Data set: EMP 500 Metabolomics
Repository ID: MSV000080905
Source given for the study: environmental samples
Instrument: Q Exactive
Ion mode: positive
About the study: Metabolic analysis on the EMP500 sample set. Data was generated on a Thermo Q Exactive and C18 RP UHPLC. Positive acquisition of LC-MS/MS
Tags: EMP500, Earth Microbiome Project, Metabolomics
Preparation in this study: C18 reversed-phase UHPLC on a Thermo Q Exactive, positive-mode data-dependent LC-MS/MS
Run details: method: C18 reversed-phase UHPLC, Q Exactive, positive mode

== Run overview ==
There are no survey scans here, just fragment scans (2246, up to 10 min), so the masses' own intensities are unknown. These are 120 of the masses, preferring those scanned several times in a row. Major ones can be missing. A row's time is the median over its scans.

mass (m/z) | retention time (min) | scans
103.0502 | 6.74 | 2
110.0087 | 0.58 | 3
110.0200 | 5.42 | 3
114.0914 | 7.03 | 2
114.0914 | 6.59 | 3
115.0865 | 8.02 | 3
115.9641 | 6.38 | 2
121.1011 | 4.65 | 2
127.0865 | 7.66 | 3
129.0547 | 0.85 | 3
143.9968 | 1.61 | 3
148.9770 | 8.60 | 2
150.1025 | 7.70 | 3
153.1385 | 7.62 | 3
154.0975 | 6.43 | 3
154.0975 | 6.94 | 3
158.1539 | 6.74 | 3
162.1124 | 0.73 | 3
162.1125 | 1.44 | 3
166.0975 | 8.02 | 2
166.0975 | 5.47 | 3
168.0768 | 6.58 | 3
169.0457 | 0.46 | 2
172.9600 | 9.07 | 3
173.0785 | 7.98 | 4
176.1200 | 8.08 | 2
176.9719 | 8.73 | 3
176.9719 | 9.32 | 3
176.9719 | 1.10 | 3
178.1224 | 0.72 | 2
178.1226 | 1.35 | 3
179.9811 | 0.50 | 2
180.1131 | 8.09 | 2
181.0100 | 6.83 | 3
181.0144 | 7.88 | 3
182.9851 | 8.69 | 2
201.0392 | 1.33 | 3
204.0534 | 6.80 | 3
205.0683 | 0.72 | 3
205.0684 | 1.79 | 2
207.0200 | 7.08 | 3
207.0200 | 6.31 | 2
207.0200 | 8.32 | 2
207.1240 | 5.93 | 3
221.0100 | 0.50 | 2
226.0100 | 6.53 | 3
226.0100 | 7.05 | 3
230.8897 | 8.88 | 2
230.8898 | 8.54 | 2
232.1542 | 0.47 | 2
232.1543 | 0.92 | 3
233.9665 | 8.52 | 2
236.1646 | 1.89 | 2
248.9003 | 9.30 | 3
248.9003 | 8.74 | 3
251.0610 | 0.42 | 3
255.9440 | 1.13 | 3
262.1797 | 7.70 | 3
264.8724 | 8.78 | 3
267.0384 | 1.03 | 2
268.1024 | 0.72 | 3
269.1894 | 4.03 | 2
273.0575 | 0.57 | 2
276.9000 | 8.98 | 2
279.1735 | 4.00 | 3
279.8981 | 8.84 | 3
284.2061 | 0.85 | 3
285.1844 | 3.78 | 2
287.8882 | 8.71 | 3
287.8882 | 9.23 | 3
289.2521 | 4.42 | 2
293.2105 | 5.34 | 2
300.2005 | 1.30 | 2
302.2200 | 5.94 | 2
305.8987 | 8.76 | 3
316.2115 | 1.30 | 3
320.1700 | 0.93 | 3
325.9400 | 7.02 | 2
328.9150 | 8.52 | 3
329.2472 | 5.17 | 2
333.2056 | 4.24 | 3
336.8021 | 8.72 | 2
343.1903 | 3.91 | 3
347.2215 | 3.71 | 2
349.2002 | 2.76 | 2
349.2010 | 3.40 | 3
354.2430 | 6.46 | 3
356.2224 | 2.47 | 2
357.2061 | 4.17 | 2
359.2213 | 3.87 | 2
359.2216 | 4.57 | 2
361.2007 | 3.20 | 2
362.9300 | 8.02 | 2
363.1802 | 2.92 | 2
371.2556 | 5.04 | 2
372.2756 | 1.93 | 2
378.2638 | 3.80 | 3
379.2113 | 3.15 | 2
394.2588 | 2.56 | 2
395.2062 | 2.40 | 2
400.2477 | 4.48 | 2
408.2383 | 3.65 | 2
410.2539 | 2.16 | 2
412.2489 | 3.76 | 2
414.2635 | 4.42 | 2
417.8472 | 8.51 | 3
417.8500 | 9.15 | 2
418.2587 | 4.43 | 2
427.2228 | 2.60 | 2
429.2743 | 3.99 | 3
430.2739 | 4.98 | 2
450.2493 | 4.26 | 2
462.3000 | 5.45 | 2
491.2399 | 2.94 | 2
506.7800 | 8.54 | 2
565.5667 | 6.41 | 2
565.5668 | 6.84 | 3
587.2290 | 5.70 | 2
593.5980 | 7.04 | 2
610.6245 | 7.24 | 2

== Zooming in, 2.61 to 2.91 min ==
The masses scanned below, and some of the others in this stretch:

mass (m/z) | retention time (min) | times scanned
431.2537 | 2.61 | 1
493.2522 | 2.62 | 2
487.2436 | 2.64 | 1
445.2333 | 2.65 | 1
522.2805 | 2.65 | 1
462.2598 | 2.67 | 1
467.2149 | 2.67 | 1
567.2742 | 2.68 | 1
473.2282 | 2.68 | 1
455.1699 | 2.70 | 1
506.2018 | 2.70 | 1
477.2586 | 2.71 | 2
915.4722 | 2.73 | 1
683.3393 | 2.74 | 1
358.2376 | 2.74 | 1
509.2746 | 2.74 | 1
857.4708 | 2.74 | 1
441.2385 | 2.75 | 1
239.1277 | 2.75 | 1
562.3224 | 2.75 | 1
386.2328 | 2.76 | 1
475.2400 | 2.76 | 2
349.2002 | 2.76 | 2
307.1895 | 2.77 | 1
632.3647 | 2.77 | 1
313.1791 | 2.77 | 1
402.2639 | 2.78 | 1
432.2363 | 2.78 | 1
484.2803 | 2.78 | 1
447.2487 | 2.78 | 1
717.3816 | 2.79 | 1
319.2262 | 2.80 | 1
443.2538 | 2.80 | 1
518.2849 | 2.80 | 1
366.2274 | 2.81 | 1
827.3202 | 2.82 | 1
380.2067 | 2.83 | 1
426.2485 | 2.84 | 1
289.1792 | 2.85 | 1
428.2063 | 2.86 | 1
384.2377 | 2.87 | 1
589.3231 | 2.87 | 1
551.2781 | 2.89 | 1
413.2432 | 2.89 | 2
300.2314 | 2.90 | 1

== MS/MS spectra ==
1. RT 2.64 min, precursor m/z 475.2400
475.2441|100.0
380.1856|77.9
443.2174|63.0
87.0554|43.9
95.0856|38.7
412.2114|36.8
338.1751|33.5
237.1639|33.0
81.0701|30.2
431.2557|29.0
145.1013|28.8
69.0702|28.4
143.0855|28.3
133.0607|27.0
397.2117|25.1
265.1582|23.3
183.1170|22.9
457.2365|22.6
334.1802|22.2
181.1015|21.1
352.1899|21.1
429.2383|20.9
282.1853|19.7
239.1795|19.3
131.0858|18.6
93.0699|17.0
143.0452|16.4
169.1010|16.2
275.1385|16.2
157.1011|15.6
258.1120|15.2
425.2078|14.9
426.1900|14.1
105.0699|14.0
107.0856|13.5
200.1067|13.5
Ion C25H35N2O7+, likely [M+H]+ of C25H34N2O7; structure open.
Peak formulas, by exact mass:
69.0702 = C5H9+
81.0701 = C6H9+
87.0554 = C3H7N2O+
93.0699 = C7H9+
95.0856 = C7H11+
105.0699 = C8H9+
107.0856 = C8H11+
133.0607 = C4H9N2O3+
143.0452 = C5H7N2O3+
143.0855 = C11H11+
157.1011 = C12H13+
169.1010 = C13H13+
181.1015 = C14H13+
183.1170 = C14H15+
200.1067 = C13H14NO+
237.1639 = C18H21+
239.1795 = C18H23+
258.1120 = C15H16NO3+
265.1582 = C19H21O+
275.1385 = C15H19N2O3+
282.1853 = C19H24NO+
334.1802 = C22H24NO2+
338.1751 = C21H24NO3+
352.1899 = C22H26NO3+
380.1856 = C23H26NO4+
397.2117 = C23H29N2O4+ (C2H6O3 lost)
412.2114 = C24H30NO5+ (CH5NO2 lost)
425.2078 = C24H29N2O5+
426.1900 = C24H28NO6+
429.2383 = C24H33N2O5+ (CH2O2 lost)
431.2557 = C24H35N2O5+ (CO2 lost)
443.2174 = C24H31N2O6+ (CH4O lost)
475.2441 = precursor

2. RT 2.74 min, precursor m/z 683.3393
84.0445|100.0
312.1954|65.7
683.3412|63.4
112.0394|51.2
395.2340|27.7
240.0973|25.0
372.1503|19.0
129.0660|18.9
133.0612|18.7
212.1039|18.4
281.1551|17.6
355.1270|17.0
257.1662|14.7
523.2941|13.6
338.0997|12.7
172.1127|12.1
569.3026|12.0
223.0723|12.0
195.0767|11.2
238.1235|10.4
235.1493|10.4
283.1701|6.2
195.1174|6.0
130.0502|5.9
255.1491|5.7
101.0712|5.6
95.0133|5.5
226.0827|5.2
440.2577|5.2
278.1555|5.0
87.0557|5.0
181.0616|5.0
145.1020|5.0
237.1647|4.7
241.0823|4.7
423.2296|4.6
Small ions: 172.1127 C12H14N+, 130.0502 C5H8NO3+, 129.0660 C5H9N2O2+, 112.0394 C5H6NO2+, 101.0712 C4H9N2O+, 95.0133 C5H3O2+, 87.0557 C3H7N2O+, 84.0445 C4H6NO+. Often a marker: 84.0445 (glutamate or glutamine fragment); isomers are possible.

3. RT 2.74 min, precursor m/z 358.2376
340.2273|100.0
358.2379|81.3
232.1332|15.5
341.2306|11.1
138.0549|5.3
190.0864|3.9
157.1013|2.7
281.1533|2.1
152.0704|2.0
Ion C22H32NO3+, likely [M+H]+ of C22H31NO3; structure open. Class: Prenol lipids.
Peak formulas, by exact mass:
138.0549 = C7H8NO2+
232.1332 = C14H18NO2+
340.2273 = C22H30NO2+ (H2O lost)
358.2379 = precursor
Possible structures for C22H31NO3 [M+H]+ (probability):
Songorine, C=C1C2CC3(C1O)C1CC4C5(C)CCC(O)C4(C1N(CC)C5)C3CC2=O 19%
other 81%

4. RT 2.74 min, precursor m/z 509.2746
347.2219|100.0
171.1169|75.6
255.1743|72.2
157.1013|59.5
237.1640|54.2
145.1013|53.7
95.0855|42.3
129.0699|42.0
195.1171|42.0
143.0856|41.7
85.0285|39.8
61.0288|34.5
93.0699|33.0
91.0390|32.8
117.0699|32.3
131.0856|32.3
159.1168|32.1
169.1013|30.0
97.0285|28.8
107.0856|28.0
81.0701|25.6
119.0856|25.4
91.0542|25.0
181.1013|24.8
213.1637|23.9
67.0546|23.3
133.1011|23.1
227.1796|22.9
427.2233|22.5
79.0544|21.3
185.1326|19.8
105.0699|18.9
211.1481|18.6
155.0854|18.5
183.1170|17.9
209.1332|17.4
The ion is C27H41O9+.
Peak formulas, by exact mass:
61.0288 = C2H5O2+
67.0546 = C5H7+
79.0544 = C6H7+
81.0701 = C6H9+
85.0285 = C4H5O2+
91.0390 = C3H7O3+
91.0542 = C7H7+
93.0699 = C7H9+
95.0855 = C7H11+
97.0285 = C5H5O2+
105.0699 = C8H9+
107.0856 = C8H11+
117.0699 = C9H9+
119.0856 = C9H11+
129.0699 = C10H9+
133.1011 = C10H13+
143.0856 = C11H11+
155.0854 = C12H11+
157.1013 = C12H13+
159.1168 = C12H15+
169.1013 = C13H13+
171.1169 = C13H15+
181.1013 = C14H13+
183.1170 = C14H15+
185.1326 = C14H17+
195.1171 = C15H15+
209.1332 = C16H17+
211.1481 = C16H19+
213.1637 = C16H21+
227.1796 = C17H23+
237.1640 = C18H21+
255.1743 = C18H23O+
347.2219 = C21H31O4+

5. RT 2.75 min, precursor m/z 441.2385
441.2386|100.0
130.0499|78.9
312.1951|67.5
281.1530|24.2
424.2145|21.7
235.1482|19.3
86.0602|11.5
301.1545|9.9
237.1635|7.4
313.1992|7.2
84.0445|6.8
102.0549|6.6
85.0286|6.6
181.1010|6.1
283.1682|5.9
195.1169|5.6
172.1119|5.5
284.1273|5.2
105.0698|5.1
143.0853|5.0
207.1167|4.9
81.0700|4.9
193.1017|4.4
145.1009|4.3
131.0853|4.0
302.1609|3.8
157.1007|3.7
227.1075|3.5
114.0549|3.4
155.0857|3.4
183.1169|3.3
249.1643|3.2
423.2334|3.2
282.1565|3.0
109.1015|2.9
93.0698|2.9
Ion C25H33N2O5+, likely [M+H]+ of C25H32N2O5; structure open.
Peak formulas, by exact mass:
81.0700 = C6H9+
84.0445 = C4H6NO+
85.0286 = C4H5O2+
86.0602 = C4H8NO+
102.0549 = C4H8NO2+
105.0698 = C8H9+
114.0549 = C5H8NO2+
130.0499 = C5H8NO3+
143.0853 = C11H11+
155.0857 = C12H11+
157.1007 = C12H13+
172.1119 = C12H14N+
181.1010 = C14H13+
183.1169 = C14H15+
193.1017 = C15H13+
195.1169 = C15H15+
207.1167 = C16H15+
227.1075 = C15H15O2+
235.1482 = C18H19+
237.1635 = C18H21+
249.1643 = C19H21+
281.1530 = C19H21O2+
283.1682 = C19H23O2+
284.1273 = C17H18NO3+
301.1545 = C17H21N2O3+
312.1951 = C20H26NO2+
441.2386 = precursor

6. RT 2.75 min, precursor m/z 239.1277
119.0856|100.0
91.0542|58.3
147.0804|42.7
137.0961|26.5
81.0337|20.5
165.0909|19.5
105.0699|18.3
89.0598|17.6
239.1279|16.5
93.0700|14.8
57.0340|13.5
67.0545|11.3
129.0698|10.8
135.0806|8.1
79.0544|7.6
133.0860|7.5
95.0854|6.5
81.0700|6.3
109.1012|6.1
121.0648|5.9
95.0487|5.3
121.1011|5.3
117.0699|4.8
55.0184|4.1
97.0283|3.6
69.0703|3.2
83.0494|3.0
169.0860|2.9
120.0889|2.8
The ion is C13H19O4+.
Peak formulas, by exact mass:
55.0184 = C3H3O+
57.0340 = C3H5O+
67.0545 = C5H7+
79.0544 = C6H7+
81.0337 = C5H5O+
81.0700 = C6H9+
89.0598 = C4H9O2+
91.0542 = C7H7+
93.0700 = C7H9+
95.0487 = C6H7O+
95.0854 = C7H11+
105.0699 = C8H9+
109.1012 = C8H13+
117.0699 = C9H9+
119.0856 = C9H11+
121.0648 = C8H9O+
121.1011 = C9H13+
129.0698 = C10H9+
133.0860 = C6H13O3+
135.0806 = C9H11O+
137.0961 = C9H13O+
147.0804 = C10H11O+ (C3H8O3 lost)
165.0909 = C10H13O2+ (C3H6O2 lost)
239.1279 = precursor

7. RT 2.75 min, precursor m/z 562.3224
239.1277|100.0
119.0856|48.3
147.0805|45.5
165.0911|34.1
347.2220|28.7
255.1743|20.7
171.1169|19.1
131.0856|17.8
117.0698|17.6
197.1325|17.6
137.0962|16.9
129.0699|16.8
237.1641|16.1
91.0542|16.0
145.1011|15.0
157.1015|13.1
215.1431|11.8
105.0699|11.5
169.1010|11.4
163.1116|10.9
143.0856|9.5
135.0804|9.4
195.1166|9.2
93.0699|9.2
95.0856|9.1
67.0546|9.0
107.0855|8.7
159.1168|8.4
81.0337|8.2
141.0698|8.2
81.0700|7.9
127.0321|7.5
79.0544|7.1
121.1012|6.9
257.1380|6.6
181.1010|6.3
Tentative formulas, best first: C27H48NO11+, score 0.54. Under C27H48NO11+: fragments: 257.1380 C13H21O5+, 255.1743 C18H23O+, 239.1277 C13H19O4+, 237.1641 C18H21+, 215.1431 C15H19O+, 197.1325 C15H17+, 195.1166 C15H15+, 181.1010 C14H13+, 171.1169 C13H15+, 169.1010 C13H13+, 165.0911 C10H13O2+, 163.1116 C11H15O+, 159.1168 C12H15+, 157.1015 C12H13+, 147.0805 C10H11O+, 143.0856 C11H11+, 141.0698 C11H9+, 137.0962 C9H13O+, 135.0804 C9H11O+, 129.0699 C10H9+, 121.1012 C9H13+, 119.0856 C9H11+, 117.0698 C9H9+, 107.0855 C8H11+, 105.0699 C8H9+, 95.0856 C7H11+, 93.0699 C7H9+, 91.0542 C7H7+, 81.0700 C6H9+, 81.0337 C5H5O+, 79.0544 C6H7+, 67.0546 C5H7+.

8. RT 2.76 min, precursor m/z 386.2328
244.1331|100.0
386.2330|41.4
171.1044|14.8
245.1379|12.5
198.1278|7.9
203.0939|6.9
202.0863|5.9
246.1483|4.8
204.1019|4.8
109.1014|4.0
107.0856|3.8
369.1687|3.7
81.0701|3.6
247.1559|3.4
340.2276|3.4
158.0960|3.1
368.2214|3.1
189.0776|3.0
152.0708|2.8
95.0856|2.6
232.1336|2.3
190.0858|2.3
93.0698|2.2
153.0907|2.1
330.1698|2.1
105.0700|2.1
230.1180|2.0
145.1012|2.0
The ion is C23H32NO4+.
Peak formulas, by exact mass:
171.1044 = C12H13N+•
198.1278 = C14H16N+
202.0863 = C12H12NO2+
204.1019 = C12H14NO2+
244.1331 = C15H18NO2+
246.1483 = C15H20NO2+
386.2330 = precursor

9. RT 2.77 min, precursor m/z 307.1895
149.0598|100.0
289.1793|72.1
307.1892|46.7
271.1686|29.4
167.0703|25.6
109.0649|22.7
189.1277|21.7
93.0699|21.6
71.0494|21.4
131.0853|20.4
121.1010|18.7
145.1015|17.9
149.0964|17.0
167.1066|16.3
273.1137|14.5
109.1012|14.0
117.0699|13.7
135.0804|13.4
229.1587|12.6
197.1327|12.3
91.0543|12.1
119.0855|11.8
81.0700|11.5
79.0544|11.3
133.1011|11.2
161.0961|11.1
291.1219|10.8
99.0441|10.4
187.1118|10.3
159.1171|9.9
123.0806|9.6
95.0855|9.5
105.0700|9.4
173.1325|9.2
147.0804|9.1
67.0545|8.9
The ion is C18H27O4+.
Peak formulas, by exact mass:
67.0545 = C5H7+
71.0494 = C4H7O+
79.0544 = C6H7+
81.0700 = C6H9+
91.0543 = C7H7+
93.0699 = C7H9+
95.0855 = C7H11+
99.0441 = C5H7O2+
105.0700 = C8H9+
109.0649 = C7H9O+
109.1012 = C8H13+
117.0699 = C9H9+
119.0855 = C9H11+
121.1010 = C9H13+
123.0806 = C8H11O+
133.1011 = C10H13+
135.0804 = C9H11O+
147.0804 = C10H11O+
149.0598 = C9H9O2+
149.0964 = C10H13O+
159.1171 = C12H15+
161.0961 = C11H13O+
167.0703 = C9H11O3+
167.1066 = C10H15O2+
173.1325 = C13H17+
187.1118 = C13H15O+
189.1277 = C13H17O+
197.1327 = C15H17+
229.1587 = C16H21O+ (C2H6O3 lost)
271.1686 = C18H23O2+ (2 H2O lost)
289.1793 = C18H25O3+ (H2O lost)
307.1892 = precursor

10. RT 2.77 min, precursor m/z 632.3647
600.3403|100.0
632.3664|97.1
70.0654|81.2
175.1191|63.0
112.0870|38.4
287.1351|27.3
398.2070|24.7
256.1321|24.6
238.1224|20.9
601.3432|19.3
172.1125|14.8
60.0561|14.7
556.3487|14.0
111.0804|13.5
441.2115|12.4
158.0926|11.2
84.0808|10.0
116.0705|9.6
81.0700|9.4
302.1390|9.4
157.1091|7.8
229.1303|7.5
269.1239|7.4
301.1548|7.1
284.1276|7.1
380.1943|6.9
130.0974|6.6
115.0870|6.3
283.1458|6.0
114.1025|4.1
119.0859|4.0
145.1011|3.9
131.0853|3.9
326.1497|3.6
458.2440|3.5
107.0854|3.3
Tentative formulas, best first: C32H50N5O8+, score 0.10. Neutral losses: CH4O to 600.3403. Small ions: 172.1125 C12H14N+, 158.0926 C6H12N3O2+, 130.0974 C5H12N3O+, 116.0705 C5H10NO2+, 115.0870 C5H11N2O+, 112.0870 C5H10N3+, 111.0804 C7H11O+, 84.0808 C5H10N+, 81.0700 C6H9+, 70.0654 C4H8N+. Often a marker: 70.0654 (proline immonium); isomers are possible.

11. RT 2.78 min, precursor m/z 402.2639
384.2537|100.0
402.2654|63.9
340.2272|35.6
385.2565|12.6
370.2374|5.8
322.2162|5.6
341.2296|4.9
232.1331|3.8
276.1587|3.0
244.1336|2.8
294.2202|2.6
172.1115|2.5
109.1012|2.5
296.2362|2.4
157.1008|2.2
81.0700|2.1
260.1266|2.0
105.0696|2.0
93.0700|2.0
Ion C24H36NO4+, likely [M+H]+ of C24H35NO4; structure open.
Peak formulas, by exact mass:
322.2162 = C22H28NO+
340.2272 = C22H30NO2+ (C2H6O2 lost)
370.2374 = C23H32NO3+ (CH4O lost)
384.2537 = C24H34NO3+ (H2O lost)
402.2654 = precursor

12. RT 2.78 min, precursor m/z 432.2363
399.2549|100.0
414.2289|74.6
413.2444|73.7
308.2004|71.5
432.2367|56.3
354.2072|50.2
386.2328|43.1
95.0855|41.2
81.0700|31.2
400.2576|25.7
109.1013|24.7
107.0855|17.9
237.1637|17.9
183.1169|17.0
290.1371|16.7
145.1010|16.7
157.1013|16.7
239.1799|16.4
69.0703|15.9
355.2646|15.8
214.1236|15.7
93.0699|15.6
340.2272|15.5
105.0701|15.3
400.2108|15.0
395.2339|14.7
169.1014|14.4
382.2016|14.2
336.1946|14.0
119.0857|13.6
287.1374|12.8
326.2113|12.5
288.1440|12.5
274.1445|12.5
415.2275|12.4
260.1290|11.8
Neutral losses: CH4O to 400.2108, CH2O2 to 386.2328. Small ions: 169.1014 C13H13+, 157.1013 C12H13+, 119.0857 C9H11+, 109.1013 C8H13+, 107.0855 C8H11+, 105.0701 C8H9+, 95.0855 C7H11+, 93.0699 C7H9+, 81.0700 C6H9+, 69.0703 C5H9+.

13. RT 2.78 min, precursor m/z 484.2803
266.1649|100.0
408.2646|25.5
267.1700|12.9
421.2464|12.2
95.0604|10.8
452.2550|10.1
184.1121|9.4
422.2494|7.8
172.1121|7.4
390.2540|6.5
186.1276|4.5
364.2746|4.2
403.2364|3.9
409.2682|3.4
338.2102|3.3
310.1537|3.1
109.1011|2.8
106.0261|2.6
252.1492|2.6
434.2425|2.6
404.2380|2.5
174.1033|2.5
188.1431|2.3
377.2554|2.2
The ion is C27H38N3O5+. Another ion of the same compound would help confirm this.
Peak formulas, by exact mass:
95.0604 = C5H7N2+
172.1121 = C12H14N+
184.1121 = C13H14N+
186.1276 = C13H16N+
266.1649 = C17H20N3+
364.2746 = C24H34N3+
390.2540 = C25H32N3O+ (C2H6O4 lost)
408.2646 = C25H34N3O2+ (C2H4O3 lost)
452.2550 = C26H34N3O4+ (CH4O lost)

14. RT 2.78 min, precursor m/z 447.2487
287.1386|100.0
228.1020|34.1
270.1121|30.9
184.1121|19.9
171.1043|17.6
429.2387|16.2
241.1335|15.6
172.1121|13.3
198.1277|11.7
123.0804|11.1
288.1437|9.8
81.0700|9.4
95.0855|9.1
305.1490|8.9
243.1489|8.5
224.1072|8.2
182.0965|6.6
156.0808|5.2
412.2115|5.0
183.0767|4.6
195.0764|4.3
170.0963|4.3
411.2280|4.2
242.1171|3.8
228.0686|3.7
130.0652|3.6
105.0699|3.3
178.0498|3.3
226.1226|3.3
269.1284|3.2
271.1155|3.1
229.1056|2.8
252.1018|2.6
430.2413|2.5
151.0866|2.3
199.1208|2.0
Ion C24H35N2O6+, likely [M+H]+ of C24H34N2O6; structure open.
Peak formulas, by exact mass:
81.0700 = C6H9+
95.0855 = C7H11+
123.0804 = C8H11O+
156.0808 = C11H10N+
170.0963 = C12H12N+
171.1043 = C12H13N+•
172.1121 = C12H14N+
182.0965 = C13H12N+
183.0767 = C8H11N2O3+
184.1121 = C13H14N+
195.0764 = C9H11N2O3+
198.1277 = C14H16N+
224.1072 = C15H14NO+
228.1020 = C14H14NO2+
241.1335 = C15H17N2O+
243.1489 = C15H19N2O+
270.1121 = C16H16NO3+
287.1386 = C16H19N2O3+
305.1490 = C16H21N2O4+
411.2280 = C24H31N2O4+ (2 H2O lost)
412.2115 = C24H30NO5+ (H2O + NH3 lost)
429.2387 = C24H33N2O5+ (H2O lost)

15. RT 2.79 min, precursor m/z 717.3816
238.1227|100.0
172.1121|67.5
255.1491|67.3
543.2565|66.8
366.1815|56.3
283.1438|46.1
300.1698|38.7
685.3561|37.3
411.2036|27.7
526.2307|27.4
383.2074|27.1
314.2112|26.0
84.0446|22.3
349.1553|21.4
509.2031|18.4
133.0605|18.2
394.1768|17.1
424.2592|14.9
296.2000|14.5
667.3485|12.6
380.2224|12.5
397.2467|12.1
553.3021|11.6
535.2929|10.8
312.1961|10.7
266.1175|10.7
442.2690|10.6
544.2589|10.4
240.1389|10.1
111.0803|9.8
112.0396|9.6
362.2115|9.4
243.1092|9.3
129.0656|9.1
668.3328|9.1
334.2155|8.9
Neutral losses: CH4O to 685.3561. Small ions: 172.1121 C12H14N+, 129.0656 C5H9N2O2+, 112.0396 C5H6NO2+, 111.0803 C7H11O+, 84.0446 C4H6NO+. Often a marker: 84.0446 (glutamate or glutamine fragment); isomers are possible.

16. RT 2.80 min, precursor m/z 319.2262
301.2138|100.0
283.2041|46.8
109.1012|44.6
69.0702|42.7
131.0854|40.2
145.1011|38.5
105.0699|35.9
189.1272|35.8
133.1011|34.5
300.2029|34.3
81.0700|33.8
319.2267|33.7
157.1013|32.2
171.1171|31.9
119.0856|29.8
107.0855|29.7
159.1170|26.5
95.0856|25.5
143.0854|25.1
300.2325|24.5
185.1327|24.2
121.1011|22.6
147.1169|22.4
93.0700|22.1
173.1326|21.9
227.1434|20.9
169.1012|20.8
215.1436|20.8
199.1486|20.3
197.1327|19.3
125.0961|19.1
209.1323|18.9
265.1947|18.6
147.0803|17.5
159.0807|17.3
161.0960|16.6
The ion is C20H31O3+.
Peak formulas, by exact mass:
69.0702 = C5H9+
81.0700 = C6H9+
93.0700 = C7H9+
95.0856 = C7H11+
105.0699 = C8H9+
107.0855 = C8H11+
109.1012 = C8H13+
119.0856 = C9H11+
121.1011 = C9H13+
125.0961 = C8H13O+
133.1011 = C10H13+
143.0854 = C11H11+
147.0803 = C10H11O+
147.1169 = C11H15+
157.1013 = C12H13+
159.0807 = C11H11O+
159.1170 = C12H15+
161.0960 = C11H13O+
169.1012 = C13H13+
171.1171 = C13H15+
173.1326 = C13H17+
185.1327 = C14H17+
189.1272 = C13H17O+
199.1486 = C15H19+
215.1436 = C15H19O+
265.1947 = C20H25+ (3 H2O lost)
319.2267 = precursor

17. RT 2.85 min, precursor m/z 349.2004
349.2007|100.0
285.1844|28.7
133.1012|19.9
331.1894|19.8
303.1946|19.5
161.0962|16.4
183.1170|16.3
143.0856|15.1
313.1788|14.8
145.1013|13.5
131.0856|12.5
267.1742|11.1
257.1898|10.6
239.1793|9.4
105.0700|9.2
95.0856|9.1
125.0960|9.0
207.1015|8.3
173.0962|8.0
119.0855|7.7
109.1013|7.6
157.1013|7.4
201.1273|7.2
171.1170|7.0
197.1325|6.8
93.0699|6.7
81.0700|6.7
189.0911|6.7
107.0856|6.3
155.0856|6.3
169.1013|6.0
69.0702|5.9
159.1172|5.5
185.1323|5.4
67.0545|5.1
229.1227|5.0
The ion is C20H29O5+.
Peak formulas, by exact mass:
67.0545 = C5H7+
69.0702 = C5H9+
81.0700 = C6H9+
93.0699 = C7H9+
95.0856 = C7H11+
105.0700 = C8H9+
107.0856 = C8H11+
109.1013 = C8H13+
119.0855 = C9H11+
125.0960 = C8H13O+
133.1012 = C10H13+
143.0856 = C11H11+
155.0856 = C12H11+
157.1013 = C12H13+
159.1172 = C12H15+
161.0962 = C11H13O+
169.1013 = C13H13+
171.1170 = C13H15+
173.0962 = C12H13O+
183.1170 = C14H15+
185.1323 = C14H17+
189.0911 = C12H13O2+
197.1325 = C15H17+
201.1273 = C14H17O+
207.1015 = C12H15O3+
229.1227 = C15H17O2+
239.1793 = C18H23+
257.1898 = C18H25O+ (C2H4O4 lost)
267.1742 = C19H23O+
285.1844 = C19H25O2+ (CH2O2 + H2O lost)
303.1946 = C19H27O3+ (CH2O2 lost)
313.1788 = C20H25O3+ (2 H2O lost)
331.1894 = C20H27O4+ (H2O lost)
349.2007 = precursor

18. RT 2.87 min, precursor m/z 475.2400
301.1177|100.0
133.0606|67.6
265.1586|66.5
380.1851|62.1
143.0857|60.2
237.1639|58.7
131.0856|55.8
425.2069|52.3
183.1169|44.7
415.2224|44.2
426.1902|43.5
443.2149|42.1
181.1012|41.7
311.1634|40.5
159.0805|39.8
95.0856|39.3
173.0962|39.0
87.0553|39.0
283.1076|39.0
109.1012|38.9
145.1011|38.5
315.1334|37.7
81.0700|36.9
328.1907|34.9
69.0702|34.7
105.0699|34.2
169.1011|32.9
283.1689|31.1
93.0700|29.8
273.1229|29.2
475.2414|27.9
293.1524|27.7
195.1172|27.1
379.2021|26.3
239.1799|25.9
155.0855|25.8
Tentative composition C20H35N4O9+. The call may need more than this one scan.
Peak formulas, by exact mass:
69.0702 = C5H9+
81.0700 = C6H9+
87.0553 = C3H7N2O+
93.0700 = C7H9+
95.0856 = C7H11+
105.0699 = C8H9+
109.1012 = C8H13+
133.0606 = C4H9N2O3+
143.0857 = C11H11+
155.0855 = C12H11+
159.0805 = C11H11O+
169.1011 = C13H13+
173.0962 = C12H13O+
181.1012 = C14H13+
183.1169 = C14H15+
195.1172 = C15H15+
237.1639 = C18H21+
239.1799 = C18H23+
293.1524 = C18H19N3O+•
311.1634 = C18H21N3O2+•
315.1334 = C17H19N2O4+
328.1907 = C18H24N4O2+•
443.2149 = C19H31N4O8+ (CH4O lost)
475.2414 = precursor

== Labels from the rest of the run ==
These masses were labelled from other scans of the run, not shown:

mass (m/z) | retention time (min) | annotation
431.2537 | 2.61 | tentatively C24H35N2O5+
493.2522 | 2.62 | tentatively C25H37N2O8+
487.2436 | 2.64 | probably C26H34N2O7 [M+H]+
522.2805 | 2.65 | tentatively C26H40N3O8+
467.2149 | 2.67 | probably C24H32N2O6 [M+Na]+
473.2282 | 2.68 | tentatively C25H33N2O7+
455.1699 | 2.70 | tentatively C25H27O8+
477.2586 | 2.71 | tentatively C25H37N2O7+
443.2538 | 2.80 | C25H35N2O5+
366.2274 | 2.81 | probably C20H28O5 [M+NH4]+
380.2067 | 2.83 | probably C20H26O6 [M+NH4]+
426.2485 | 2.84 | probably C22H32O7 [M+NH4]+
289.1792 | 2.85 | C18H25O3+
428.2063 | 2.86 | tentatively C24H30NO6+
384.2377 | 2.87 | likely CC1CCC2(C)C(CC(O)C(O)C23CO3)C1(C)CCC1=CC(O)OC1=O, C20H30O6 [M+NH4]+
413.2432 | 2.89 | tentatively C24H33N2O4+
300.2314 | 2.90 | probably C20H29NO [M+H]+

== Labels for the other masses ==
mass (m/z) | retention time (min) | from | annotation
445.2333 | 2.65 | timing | probably [M+H]+ of the molecule that gives 467.2149 (C24H32N2O6)
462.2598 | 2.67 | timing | probably [M+NH4]+ of the molecule that gives 467.2149 (C24H32N2O6)
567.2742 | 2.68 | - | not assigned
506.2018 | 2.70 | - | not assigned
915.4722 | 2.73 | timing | probably [2M+Na]+ of the molecule that gives 447.2487 (C24H34N2O6)
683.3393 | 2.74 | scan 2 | not assigned
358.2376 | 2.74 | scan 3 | probably C22H31NO3 [M+H]+
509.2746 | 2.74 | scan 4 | C27H41O9+
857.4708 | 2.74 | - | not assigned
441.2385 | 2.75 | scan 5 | probably C25H32N2O5 [M+H]+
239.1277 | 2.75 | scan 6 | C13H19O4+
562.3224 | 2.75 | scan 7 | not assigned
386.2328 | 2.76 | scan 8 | C23H32NO4+
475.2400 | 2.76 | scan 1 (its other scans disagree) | probably C25H34N2O7 [M+H]+
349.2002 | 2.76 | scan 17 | C20H29O5+
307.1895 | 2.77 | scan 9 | C18H27O4+
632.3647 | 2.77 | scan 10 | not assigned
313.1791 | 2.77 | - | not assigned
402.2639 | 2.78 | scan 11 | probably C24H35NO4 [M+H]+
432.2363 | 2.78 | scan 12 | not assigned
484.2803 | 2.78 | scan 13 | probably C27H38N3O5+
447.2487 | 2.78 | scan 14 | probably C24H34N2O6 [M+H]+
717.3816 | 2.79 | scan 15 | not assigned
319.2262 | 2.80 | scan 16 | C20H31O3+
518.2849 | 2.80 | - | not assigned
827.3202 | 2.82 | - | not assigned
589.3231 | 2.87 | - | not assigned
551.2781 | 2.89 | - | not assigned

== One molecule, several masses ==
- At 2.67 min, 3 masses probably come from one molecule, C24H32N2O6: 467.2149 [M+Na]+, 445.2333 [M+H]+ and 462.2598 [M+NH4]+.
- At 2.78 min, 2 masses probably come from one molecule, C24H34N2O6: 447.2487 [M+H]+ and 915.4722 [2M+Na]+.